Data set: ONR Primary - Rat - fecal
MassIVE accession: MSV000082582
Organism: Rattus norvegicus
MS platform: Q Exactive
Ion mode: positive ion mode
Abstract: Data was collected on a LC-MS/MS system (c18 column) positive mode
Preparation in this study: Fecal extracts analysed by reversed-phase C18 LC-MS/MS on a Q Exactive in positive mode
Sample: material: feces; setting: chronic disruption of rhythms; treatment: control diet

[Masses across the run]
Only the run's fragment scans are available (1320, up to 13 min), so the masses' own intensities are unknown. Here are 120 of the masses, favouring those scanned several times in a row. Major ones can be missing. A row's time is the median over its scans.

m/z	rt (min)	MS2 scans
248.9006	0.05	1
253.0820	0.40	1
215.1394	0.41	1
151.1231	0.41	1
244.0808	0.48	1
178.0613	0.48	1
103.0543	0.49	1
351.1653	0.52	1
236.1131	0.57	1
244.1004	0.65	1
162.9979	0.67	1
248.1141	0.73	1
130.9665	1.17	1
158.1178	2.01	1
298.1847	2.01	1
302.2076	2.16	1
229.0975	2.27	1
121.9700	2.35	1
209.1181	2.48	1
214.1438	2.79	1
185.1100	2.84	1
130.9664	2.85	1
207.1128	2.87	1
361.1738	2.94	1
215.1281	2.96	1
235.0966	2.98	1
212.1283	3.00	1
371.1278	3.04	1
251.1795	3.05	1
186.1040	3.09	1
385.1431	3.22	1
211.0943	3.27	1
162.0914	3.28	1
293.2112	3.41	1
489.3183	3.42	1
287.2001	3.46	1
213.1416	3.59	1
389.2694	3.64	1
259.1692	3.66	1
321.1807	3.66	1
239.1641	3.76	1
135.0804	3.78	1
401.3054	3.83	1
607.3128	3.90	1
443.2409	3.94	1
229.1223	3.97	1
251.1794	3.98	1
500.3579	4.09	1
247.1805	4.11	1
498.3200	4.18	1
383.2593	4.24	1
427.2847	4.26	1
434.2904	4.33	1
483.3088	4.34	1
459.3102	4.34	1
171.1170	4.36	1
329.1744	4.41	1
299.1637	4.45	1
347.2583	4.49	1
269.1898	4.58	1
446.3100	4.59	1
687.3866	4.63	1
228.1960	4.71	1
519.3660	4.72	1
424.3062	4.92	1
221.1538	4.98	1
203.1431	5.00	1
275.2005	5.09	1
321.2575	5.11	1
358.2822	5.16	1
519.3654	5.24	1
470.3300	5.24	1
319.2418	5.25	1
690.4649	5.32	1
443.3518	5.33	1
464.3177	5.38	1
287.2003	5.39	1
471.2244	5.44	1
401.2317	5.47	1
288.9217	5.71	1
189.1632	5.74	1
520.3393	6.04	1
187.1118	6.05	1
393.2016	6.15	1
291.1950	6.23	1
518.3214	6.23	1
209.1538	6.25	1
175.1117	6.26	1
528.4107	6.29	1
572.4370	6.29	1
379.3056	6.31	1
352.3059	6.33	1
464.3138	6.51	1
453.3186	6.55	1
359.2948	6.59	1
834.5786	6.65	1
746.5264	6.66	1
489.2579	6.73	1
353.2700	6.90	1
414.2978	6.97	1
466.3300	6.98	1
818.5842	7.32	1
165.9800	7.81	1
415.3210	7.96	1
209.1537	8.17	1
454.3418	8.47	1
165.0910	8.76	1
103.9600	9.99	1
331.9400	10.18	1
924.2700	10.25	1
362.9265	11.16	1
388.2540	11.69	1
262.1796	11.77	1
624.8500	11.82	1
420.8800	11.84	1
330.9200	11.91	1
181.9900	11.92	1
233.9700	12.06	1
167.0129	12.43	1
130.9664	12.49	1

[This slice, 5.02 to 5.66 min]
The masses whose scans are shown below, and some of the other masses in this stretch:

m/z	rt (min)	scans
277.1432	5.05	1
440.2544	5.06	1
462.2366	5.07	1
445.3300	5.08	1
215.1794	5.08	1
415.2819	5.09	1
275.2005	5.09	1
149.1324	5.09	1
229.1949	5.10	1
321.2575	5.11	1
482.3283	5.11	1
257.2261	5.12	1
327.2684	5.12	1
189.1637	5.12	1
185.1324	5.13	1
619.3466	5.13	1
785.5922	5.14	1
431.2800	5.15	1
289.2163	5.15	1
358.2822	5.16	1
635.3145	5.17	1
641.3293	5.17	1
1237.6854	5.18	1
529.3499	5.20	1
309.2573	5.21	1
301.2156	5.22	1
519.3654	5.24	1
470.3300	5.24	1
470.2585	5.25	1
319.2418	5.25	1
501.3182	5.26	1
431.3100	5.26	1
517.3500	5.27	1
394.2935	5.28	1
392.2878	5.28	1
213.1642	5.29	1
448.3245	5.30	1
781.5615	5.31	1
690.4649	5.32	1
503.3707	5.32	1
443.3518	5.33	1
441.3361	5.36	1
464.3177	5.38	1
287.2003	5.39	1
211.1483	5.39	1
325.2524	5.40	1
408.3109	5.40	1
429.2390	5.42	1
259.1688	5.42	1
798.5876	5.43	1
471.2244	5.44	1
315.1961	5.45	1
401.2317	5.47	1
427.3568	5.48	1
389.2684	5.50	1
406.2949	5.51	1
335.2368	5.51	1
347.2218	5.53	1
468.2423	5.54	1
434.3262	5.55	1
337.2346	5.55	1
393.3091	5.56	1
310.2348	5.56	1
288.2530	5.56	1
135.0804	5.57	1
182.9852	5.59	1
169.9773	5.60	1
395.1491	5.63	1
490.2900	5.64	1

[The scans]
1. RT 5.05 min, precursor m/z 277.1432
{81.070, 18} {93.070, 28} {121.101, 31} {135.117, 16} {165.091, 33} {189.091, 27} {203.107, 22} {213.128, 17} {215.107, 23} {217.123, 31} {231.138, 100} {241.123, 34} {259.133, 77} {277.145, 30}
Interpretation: Composition C16H21O4+; not identified further. Confidence 0.99.
Peak formulas, by exact mass: 81.070: C6H9+ | 93.070: C7H9+ | 121.101: C9H13+ | 135.117: C10H15+ | 165.091: C10H13O2+ | 189.091: C12H13O2+ | 203.107: C13H15O2+ | 213.128: C15H17O+ | 215.107: C14H15O2+ | 217.123: C14H17O2+ | 231.138: C15H19O2+ | 241.123: C16H17O2+ | 259.133: C16H19O3+ | 277.145: C16H21O4+ precursor
Possible structures (probability): CC1=C(C)C(=O)C(CCC2(C)CCC(=O)O2)=C(C)C1=O as [M+H]+, p=0.17 | Tocopheronic acid, CC1=C(C)C(=O)C(CCC(C)(O)CCC(=O)O)=C(C)C1=O as [M+H-H2O]+, p=0.11 | CC(=CCC1=C(C)C(=O)C(C)=C(C)C1=O)CCC(=O)O as [M+H]+, p=0.09 | something else, p=0.63

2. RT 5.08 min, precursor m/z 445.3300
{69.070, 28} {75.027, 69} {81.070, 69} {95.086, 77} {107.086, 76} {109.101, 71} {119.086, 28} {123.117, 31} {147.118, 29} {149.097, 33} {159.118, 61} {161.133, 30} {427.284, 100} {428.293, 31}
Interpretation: Composition C28H45O4+; not identified further. This scan alone may not settle the call. Confidence 0.91.
Peak formulas, by exact mass: 69.070: C5H9+ | 81.070: C6H9+ | 95.086: C7H11+ | 107.086: C8H11+ | 109.101: C8H13+ | 119.086: C9H11+ | 123.117: C9H15+ | 147.118: C11H15+ | 149.097: C10H13O+ | 159.118: C12H15+ | 161.133: C12H17+

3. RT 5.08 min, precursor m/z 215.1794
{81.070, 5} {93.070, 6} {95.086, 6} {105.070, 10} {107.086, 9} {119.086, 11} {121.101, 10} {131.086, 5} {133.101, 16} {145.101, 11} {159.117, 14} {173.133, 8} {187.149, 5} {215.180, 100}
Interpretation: Composition C16H23+; not identified further. May be an in-source fragment. Confidence 1.00.
Peak formulas, by exact mass: 81.070: C6H9+ | 93.070: C7H9+ | 95.086: C7H11+ | 105.070: C8H9+ | 107.086: C8H11+ | 119.086: C9H11+ | 121.101: C9H13+ | 131.086: C10H11+ | 133.101: C10H13+ | 145.101: C11H13+ | 159.117: C12H15+ | 173.133: C13H17+ | 187.149: C14H19+ | 215.180: C16H23+ precursor

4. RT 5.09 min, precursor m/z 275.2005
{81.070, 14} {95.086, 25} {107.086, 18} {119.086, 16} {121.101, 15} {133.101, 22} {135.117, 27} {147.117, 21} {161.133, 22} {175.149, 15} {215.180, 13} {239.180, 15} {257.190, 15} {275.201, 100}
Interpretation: Composition C18H27O2+; not identified further. Confidence 1.00.
Peak formulas, by exact mass: 81.070: C6H9+ | 95.086: C7H11+ | 107.086: C8H11+ | 119.086: C9H11+ | 121.101: C9H13+ | 133.101: C10H13+ | 135.117: C10H15+ | 147.117: C11H15+ | 161.133: C12H17+ | 175.149: C13H19+ | 215.180: C16H23+ | 239.180: C18H23+ | 257.190: C18H25O+ | 275.201: C18H27O2+ precursor

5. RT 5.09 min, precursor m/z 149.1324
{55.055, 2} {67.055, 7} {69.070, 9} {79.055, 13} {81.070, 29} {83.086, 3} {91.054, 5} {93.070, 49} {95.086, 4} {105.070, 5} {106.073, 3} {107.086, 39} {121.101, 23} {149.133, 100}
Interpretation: Composition C11H17+; not identified further. May be an in-source fragment. Confidence 1.00.
Peak formulas, by exact mass: 55.055: C4H7+ | 67.055: C5H7+ | 69.070: C5H9+ | 79.055: C6H7+ | 81.070: C6H9+ | 83.086: C6H11+ | 91.054: C7H7+ | 93.070: C7H9+ | 95.086: C7H11+ | 105.070: C8H9+ | 107.086: C8H11+ | 121.101: C9H13+ | 149.133: C11H17+ precursor

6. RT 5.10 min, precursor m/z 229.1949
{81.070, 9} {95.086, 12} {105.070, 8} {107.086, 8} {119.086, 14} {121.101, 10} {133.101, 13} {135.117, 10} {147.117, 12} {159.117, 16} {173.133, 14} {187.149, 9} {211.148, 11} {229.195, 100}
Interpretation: Composition C17H25+; not identified further. Confidence 0.99.
Peak formulas, by exact mass: 81.070: C6H9+ | 95.086: C7H11+ | 105.070: C8H9+ | 107.086: C8H11+ | 119.086: C9H11+ | 121.101: C9H13+ | 133.101: C10H13+ | 135.117: C10H15+ | 147.117: C11H15+ | 159.117: C12H15+ | 173.133: C13H17+ | 187.149: C14H19+ | 229.195: C17H25+ precursor

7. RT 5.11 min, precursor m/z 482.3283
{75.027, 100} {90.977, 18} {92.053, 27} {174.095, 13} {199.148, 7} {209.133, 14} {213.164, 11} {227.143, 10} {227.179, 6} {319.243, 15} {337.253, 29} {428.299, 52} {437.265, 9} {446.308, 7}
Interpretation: Likely formula C27H47NO4S ([M+H]+, ion C27H48NO4S+). Confidence 0.97. Likely class: Steroids and steroid derivatives.
Peak formulas, by exact mass: 75.027: C3H7S+ | 92.053: C3H10NS+ | 174.095: C8H16NOS+ | 199.148: C15H19+ | 209.133: C16H17+ | 213.164: C16H21+ | 227.143: C16H19O+ | 227.179: C17H23+ | 319.243: C24H31+ | 337.253: C24H33O+ | 428.299: C27H42NOS+ | 446.308: C27H44NO2S+
Possible structures for C27H47NO4S [M+H]+ (probability): CSCCNC(=O)CCC(C)C1CCC2C3C(O)CC4CC(O)CCC4(C)C3CC(O)C12C, p=0.45 | CSCCNC(=O)CCC(C)C1CCC2C3C(O)C(O)C4CC(O)CCC4(C)C3CCC12C, p=0.14 | CSCCNC(=O)CCC(C)C1C(O)CC2C3C(O)CC4CC(O)CCC4(C)C3CCC21C (in silico), p=0.03 | something else, p=0.38

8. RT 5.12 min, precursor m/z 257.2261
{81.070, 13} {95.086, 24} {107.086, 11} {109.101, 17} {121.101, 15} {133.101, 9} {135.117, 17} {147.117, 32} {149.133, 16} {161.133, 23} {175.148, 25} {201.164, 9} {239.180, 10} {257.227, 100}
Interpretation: Composition C19H29+; not identified further. Confidence 1.00. Likely class: Steroids and steroid derivatives.
Peak formulas, by exact mass: 81.070: C6H9+ | 95.086: C7H11+ | 107.086: C8H11+ | 109.101: C8H13+ | 121.101: C9H13+ | 133.101: C10H13+ | 135.117: C10H15+ | 147.117: C11H15+ | 149.133: C11H17+ | 161.133: C12H17+ | 175.148: C13H19+ | 201.164: C15H21+ | 257.227: C19H29+ precursor
Possible structures (probability): Androstane-3,17-diol, CC12CCC3C(CCC4CC(O)CCC43C)C1CCC2O as [M+H-2H2O]+, p=0.08 | CC12CCCC1C1CC=C3CC(O)CCC3(C)C1CC2 as [M+H-H2O]+, p=0.08 | CC12CCCC=C1CCC1C2CCC2(C)C(O)CCC12 as [M+H-H2O]+, p=0.08 | something else, p=0.76

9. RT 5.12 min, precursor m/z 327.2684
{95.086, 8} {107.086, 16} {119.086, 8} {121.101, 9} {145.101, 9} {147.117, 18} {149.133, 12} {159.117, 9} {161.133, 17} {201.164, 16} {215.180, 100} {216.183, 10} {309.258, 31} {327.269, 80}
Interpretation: Composition C23H35O+; not identified further. Confidence 1.00. Likely class: Steroids and steroid derivatives.
Peak formulas, by exact mass: 95.086: C7H11+ | 107.086: C8H11+ | 119.086: C9H11+ | 121.101: C9H13+ | 145.101: C11H13+ | 147.117: C11H15+ | 149.133: C11H17+ | 159.117: C12H15+ | 161.133: C12H17+ | 201.164: C15H21+ | 215.180: C16H23+ | 309.258: C23H33+ | 327.269: C23H35O+ precursor
Possible structures for C23H34O [M+H]+ (probability): C=C1C=CCC23CCC4C(CCC5CC(O)CCC54C)C2CCC13, p=0.07 | C#CC(C)C1CCC2C3CC=C4CC(O)CCC4(C)C3CCC12C, p=0.06 | CC1CC(O)CC2CCC3=C4CCC5CCCCC5C4=CCC3C12, p=0.03 | something else, p=0.84

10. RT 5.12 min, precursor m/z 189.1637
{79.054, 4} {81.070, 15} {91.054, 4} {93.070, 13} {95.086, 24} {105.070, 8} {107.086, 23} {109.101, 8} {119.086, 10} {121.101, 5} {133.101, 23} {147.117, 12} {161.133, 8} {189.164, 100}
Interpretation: Composition C14H21+; not identified further. Confidence 1.00.
Peak formulas, by exact mass: 79.054: C6H7+ | 81.070: C6H9+ | 91.054: C7H7+ | 93.070: C7H9+ | 95.086: C7H11+ | 105.070: C8H9+ | 107.086: C8H11+ | 109.101: C8H13+ | 119.086: C9H11+ | 121.101: C9H13+ | 133.101: C10H13+ | 147.117: C11H15+ | 161.133: C12H17+ | 189.164: C14H21+ precursor

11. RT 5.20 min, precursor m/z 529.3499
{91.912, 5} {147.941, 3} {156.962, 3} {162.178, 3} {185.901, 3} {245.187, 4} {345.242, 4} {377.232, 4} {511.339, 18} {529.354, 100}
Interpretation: Ranked ion formulas (unconfirmed): C30H50NaO6+, score 0.12. Precursor loses H2O to 511.339.

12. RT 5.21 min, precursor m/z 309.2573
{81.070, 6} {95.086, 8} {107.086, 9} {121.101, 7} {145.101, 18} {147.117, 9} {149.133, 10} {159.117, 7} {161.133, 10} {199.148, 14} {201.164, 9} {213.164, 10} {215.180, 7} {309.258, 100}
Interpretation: Ion formula probably C23H33+. This scan alone may not settle the call. Confidence 0.82.
Peak formulas, by exact mass: 81.070: C6H9+ | 95.086: C7H11+ | 107.086: C8H11+ | 121.101: C9H13+ | 145.101: C11H13+ | 147.117: C11H15+ | 149.133: C11H17+ | 159.117: C12H15+ | 161.133: C12H17+ | 199.148: C15H19+ | 201.164: C15H21+ | 213.164: C16H21+ | 215.180: C16H23+ | 309.258: C23H33+ precursor

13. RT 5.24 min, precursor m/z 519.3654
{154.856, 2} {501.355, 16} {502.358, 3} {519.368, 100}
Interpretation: Composition C29H52NaO6+; not identified further. Confidence 0.92.
Peak formulas, by exact mass: 501.355: C29H50NaO5+ | 519.368: C29H52NaO6+ precursor

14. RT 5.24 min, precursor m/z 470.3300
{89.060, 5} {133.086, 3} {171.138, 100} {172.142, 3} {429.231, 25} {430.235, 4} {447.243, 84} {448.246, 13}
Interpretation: Small ions: 171.138 C10H19O2+, 89.060 C4H9O2+.

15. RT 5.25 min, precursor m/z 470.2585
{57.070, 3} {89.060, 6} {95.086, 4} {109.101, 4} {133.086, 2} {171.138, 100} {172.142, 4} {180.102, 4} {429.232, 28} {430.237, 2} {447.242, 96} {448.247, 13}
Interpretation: Small ions: 171.138 C10H19O2+, 89.060 C4H9O2+.

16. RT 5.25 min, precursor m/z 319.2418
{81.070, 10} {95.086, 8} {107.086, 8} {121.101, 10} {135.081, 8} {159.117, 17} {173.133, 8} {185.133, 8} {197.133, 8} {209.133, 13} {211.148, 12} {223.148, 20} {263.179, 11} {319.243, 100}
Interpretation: Ion formula probably C24H31+. Confidence 0.77.
Peak formulas, by exact mass: 81.070: C6H9+ | 95.086: C7H11+ | 107.086: C8H11+ | 121.101: C9H13+ | 159.117: C12H15+ | 173.133: C13H17+ | 185.133: C14H17+ | 197.133: C15H17+ | 209.133: C16H17+ | 211.148: C16H19+ | 223.148: C17H19+ | 263.179: C20H23+ | 319.243: C24H31+ precursor

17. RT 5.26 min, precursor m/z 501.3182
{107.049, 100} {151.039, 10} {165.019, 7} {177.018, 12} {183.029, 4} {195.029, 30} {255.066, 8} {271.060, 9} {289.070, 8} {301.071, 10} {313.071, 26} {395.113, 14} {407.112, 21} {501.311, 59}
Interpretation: Ranked ion formulas (unconfirmed): C23H50O9P+, score 0.10. Small ions: 107.049 C7H7O+.

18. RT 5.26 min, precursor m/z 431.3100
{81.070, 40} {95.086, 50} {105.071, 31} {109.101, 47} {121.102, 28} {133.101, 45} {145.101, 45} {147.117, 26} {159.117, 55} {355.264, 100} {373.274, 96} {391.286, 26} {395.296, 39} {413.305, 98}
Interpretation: Small ions: 159.117 C12H15+, 147.117 C11H15+, 145.101 C11H13+, 133.101 C10H13+, 121.102 C9H13+, 109.101 C8H13+, 105.071 C8H9+, 95.086 C7H11+, 81.070 C6H9+.

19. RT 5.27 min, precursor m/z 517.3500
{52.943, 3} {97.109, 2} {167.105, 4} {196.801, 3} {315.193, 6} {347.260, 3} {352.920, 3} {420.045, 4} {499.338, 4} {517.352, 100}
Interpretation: Ion formula probably C26H49N2O8+. This scan alone may not settle the call.

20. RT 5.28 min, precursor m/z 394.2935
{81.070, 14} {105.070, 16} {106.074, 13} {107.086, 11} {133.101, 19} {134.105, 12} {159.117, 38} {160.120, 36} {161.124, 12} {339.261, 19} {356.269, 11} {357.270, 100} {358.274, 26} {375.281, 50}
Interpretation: Small ions: 159.117 C12H15+, 133.101 C10H13+, 107.086 C8H11+, 105.070 C8H9+, 81.070 C6H9+.

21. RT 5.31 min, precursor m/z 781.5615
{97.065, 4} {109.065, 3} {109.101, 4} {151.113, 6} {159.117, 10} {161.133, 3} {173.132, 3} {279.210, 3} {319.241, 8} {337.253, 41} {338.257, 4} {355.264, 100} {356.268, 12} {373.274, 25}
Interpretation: Composition C48H77O8+; not identified further. Confidence 1.00. Likely class: Steroids and steroid derivatives.
Peak formulas, by exact mass: 151.113: C10H15O+ | 159.117: C12H15+ | 319.241: C24H31+ | 337.253: C24H33O+ | 355.264: C24H35O2+ | 373.274: C24H37O3+

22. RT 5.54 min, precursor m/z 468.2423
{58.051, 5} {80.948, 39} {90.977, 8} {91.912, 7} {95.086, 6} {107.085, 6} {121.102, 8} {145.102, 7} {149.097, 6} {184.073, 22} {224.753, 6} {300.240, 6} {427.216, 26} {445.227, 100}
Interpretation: Small ions: 149.097 C10H13O+, 145.102 C11H13+, 107.085 C8H11+, 95.086 C7H11+.

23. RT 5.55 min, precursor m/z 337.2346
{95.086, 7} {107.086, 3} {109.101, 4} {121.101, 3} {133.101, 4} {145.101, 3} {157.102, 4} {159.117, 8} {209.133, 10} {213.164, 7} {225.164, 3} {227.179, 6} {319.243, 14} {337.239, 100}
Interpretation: Ion formula probably C20H33O4+. Confidence 0.71.
Peak formulas, by exact mass: 95.086: C7H11+ | 107.086: C8H11+ | 109.101: C8H13+ | 121.101: C9H13+ | 133.101: C10H13+ | 145.101: C11H13+ | 157.102: C12H13+ | 159.117: C12H15+ | 225.164: C17H21+ | 227.179: C17H23+ | 337.239: C20H33O4+ precursor

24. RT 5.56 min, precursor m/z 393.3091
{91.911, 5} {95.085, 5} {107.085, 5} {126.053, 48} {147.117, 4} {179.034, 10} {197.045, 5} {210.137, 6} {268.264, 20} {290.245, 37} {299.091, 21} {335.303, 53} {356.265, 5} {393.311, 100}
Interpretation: [M+Na]+ of C21H42N2O3; probably Myristamidopropyl betaine, CCCCCCCCCCCCCC(=O)NCCC[N+](C)(C)CC(=O)[O-] or a near isomer. Confidence 0.71. Likely class: Carboxylic acids and derivatives.
Peak formulas, by exact mass: 95.085: C7H11+ | 107.085: C8H11+ | 126.053: C4H9NNaO2+ | 147.117: C11H15+ | 268.264: C17H34NO+ | 290.245: C17H33NNaO+ | 335.303: C19H40N2NaO+ | 393.311: C21H42N2NaO3+ precursor

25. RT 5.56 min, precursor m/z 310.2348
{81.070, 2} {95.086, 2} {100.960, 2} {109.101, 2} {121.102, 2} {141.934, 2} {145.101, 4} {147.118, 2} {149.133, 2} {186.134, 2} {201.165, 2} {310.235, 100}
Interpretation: [M+Na]+ of C16H33NO3; probably Lauryl diethanolamide, CCCCCCCCCCCC(=O)N(CCO)CCO or a near isomer. Confidence 0.84. Likely class: Fatty Acyls. Another ion of the same compound would help confirm this.
Peak formulas, by exact mass: 81.070: C6H9+ | 95.086: C7H11+ | 109.101: C8H13+ | 121.102: C9H13+ | 145.101: C11H13+ | 147.118: C11H15+ | 149.133: C11H17+ | 201.165: C15H21+ | 310.235: C16H33NNaO3+ precursor

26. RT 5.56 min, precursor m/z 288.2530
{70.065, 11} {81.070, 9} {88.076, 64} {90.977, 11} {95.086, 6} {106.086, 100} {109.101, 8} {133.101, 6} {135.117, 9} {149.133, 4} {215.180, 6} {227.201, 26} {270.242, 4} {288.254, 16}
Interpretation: Elutes with scan 25, and together they fit one molecule, C16H33NO3, as [M+Na]+ there and [M+H]+ here. Neutral formula C16H33NO3 ([M+H]+); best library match Lauryl diethanolamide, SMILES OCCN(CCO)C(=O)CCCCCCCCCCC. Chain isomers are possible. Compound class: Lipids and lipid-like molecules / Fatty Acyls.
Peak formulas, by exact mass: 70.065: C4H8N+ | 81.070: C6H9+ | 88.076: C4H10NO+ | 95.086: C7H11+ | 106.086: C4H12NO2+ | 109.101: C8H13+ | 227.201: C14H27O2+ | 270.242: C16H32NO2+ | 288.254: C16H34NO3+ precursor

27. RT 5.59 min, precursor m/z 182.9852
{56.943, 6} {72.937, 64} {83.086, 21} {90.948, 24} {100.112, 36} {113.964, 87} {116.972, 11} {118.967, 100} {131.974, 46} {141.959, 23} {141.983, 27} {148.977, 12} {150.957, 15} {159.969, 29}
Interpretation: Reads as inorganic or metal-containing ion. Confidence 0.80.

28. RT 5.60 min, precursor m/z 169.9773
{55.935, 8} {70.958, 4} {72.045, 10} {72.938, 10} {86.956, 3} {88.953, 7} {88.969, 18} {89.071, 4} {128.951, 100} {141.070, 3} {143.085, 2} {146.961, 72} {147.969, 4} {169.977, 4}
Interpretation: Reads as inorganic or metal-containing ion. Confidence 0.80.

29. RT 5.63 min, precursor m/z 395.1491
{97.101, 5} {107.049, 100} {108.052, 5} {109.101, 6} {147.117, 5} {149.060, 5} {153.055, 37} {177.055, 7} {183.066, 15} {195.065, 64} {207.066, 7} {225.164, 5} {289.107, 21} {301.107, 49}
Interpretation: Tentatively COc1cc(O)c(Cc2ccccc2O)c(O)c1C(=O)CCc1ccc(O)cc1 (C23H22O6, [M+H]+). Confidence 0.58. Likely class: Diarylheptanoids.
Peak formulas, by exact mass: 97.101: C7H13+ | 107.049: C7H7O+ | 109.101: C8H13+ | 147.117: C11H15+ | 149.060: C9H9O2+ | 153.055: C8H9O3+ | 177.055: C10H9O3+ | 183.066: C9H11O4+ | 195.065: C10H11O4+ | 207.066: C11H11O4+ | 289.107: C16H17O5+ | 301.107: C17H17O5+
Possible structures for C23H22O6 [M+H]+ (probability): COc1cc(O)c(Cc2ccccc2O)c(O)c1C(=O)CCc1ccc(O)cc1, p=0.58 | something else, p=0.42

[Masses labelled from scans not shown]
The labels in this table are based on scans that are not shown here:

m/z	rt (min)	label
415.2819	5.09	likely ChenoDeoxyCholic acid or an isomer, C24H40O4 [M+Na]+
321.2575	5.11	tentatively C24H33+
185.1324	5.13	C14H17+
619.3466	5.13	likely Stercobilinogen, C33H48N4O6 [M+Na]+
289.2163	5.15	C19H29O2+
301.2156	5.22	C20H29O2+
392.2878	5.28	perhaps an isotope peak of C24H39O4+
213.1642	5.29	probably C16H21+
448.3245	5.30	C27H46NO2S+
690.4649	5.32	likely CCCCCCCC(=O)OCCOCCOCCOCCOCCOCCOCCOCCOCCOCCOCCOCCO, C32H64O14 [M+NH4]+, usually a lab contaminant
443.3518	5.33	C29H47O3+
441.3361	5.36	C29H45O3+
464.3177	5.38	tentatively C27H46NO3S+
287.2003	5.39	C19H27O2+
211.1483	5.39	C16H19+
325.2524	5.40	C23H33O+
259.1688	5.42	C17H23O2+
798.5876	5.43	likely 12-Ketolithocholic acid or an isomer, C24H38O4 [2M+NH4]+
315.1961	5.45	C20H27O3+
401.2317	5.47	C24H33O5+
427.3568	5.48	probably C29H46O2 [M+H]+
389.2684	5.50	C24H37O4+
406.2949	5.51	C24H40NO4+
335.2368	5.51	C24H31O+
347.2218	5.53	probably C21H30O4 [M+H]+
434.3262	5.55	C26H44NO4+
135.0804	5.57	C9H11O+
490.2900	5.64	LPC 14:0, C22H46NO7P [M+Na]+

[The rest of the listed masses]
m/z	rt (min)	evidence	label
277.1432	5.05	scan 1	C16H21O4+
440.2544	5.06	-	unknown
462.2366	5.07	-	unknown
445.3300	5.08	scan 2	probably C28H45O4+
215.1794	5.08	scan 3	C16H23+
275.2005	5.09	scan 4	C18H27O2+
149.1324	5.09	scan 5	C11H17+
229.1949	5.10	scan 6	C17H25+
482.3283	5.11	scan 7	probably C27H47NO4S [M+H]+
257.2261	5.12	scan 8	C19H29+
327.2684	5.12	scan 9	C23H35O+
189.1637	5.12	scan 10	C14H21+
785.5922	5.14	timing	probably [2M+H]+ of the molecule that gives 415.2819 (likely ChenoDeoxyCholic acid or an isomer)
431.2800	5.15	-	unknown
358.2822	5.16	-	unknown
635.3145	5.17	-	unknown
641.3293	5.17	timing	probably [M+2Na-H]+ of the molecule that gives 619.3466 (likely Stercobilinogen)
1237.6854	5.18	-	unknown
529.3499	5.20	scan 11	unknown
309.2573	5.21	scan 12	tentatively C23H33+
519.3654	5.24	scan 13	C29H52NaO6+
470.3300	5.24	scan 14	unknown
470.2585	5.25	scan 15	unknown
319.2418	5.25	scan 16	tentatively C24H31+
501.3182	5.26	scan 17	unknown
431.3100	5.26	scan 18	unknown
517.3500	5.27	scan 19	tentatively C26H49N2O8+
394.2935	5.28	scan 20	unknown
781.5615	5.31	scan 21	C48H77O8+
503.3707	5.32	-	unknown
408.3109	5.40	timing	probably [M+NH4]+ of the molecule that gives 798.5876 (likely 12-Ketolithocholic acid or an isomer)
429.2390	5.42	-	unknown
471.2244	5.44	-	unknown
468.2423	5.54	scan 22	unknown
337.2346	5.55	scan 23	tentatively C20H33O4+
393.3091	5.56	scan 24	likely Myristamidopropyl betaine or an isomer, C21H42N2O3 [M+Na]+, usually a lab contaminant
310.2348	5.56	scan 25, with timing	probably [M+Na]+ of the molecule that gives 288.2530 (putatively Lauryl diethanolamide or an isomer), usually a lab contaminant
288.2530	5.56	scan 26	putatively Lauryl diethanolamide or an isomer, C16H33NO3 [M+H]+, usually a lab contaminant
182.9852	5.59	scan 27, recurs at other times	probably an inorganic or metal-containing ion (perhaps background, or a peak's tail)
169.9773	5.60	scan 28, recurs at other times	probably an inorganic or metal-containing ion (perhaps background, or a peak's tail)
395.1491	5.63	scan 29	tentatively COc1cc(O)c(Cc2ccccc2O)c(O)c1C(=O)CCc1ccc(O)cc1, C23H22O6 [M+H]+

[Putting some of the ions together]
- At 5.09 min, 2 masses probably come from one molecule, likely ChenoDeoxyCholic acid or an isomer (C24H40O4): 415.2819 [M+Na]+ and 785.5922 [2M+H]+.
- At 5.13 min, 2 masses probably come from one molecule, likely Stercobilinogen (C33H48N4O6): 619.3466 [M+Na]+ and 641.3293 [M+2Na-H]+.
- At 5.43 min, 2 masses probably come from one molecule, likely 12-Ketolithocholic acid or an isomer (C24H38O4): 798.5876 [2M+NH4]+ and 408.3109 [M+NH4]+.
- At 5.56 min, 2 masses probably come from one molecule, putatively Lauryl diethanolamide or an isomer (C16H33NO3), usually a lab contaminant: 288.2530 [M+H]+ and 310.2348 [M+Na]+.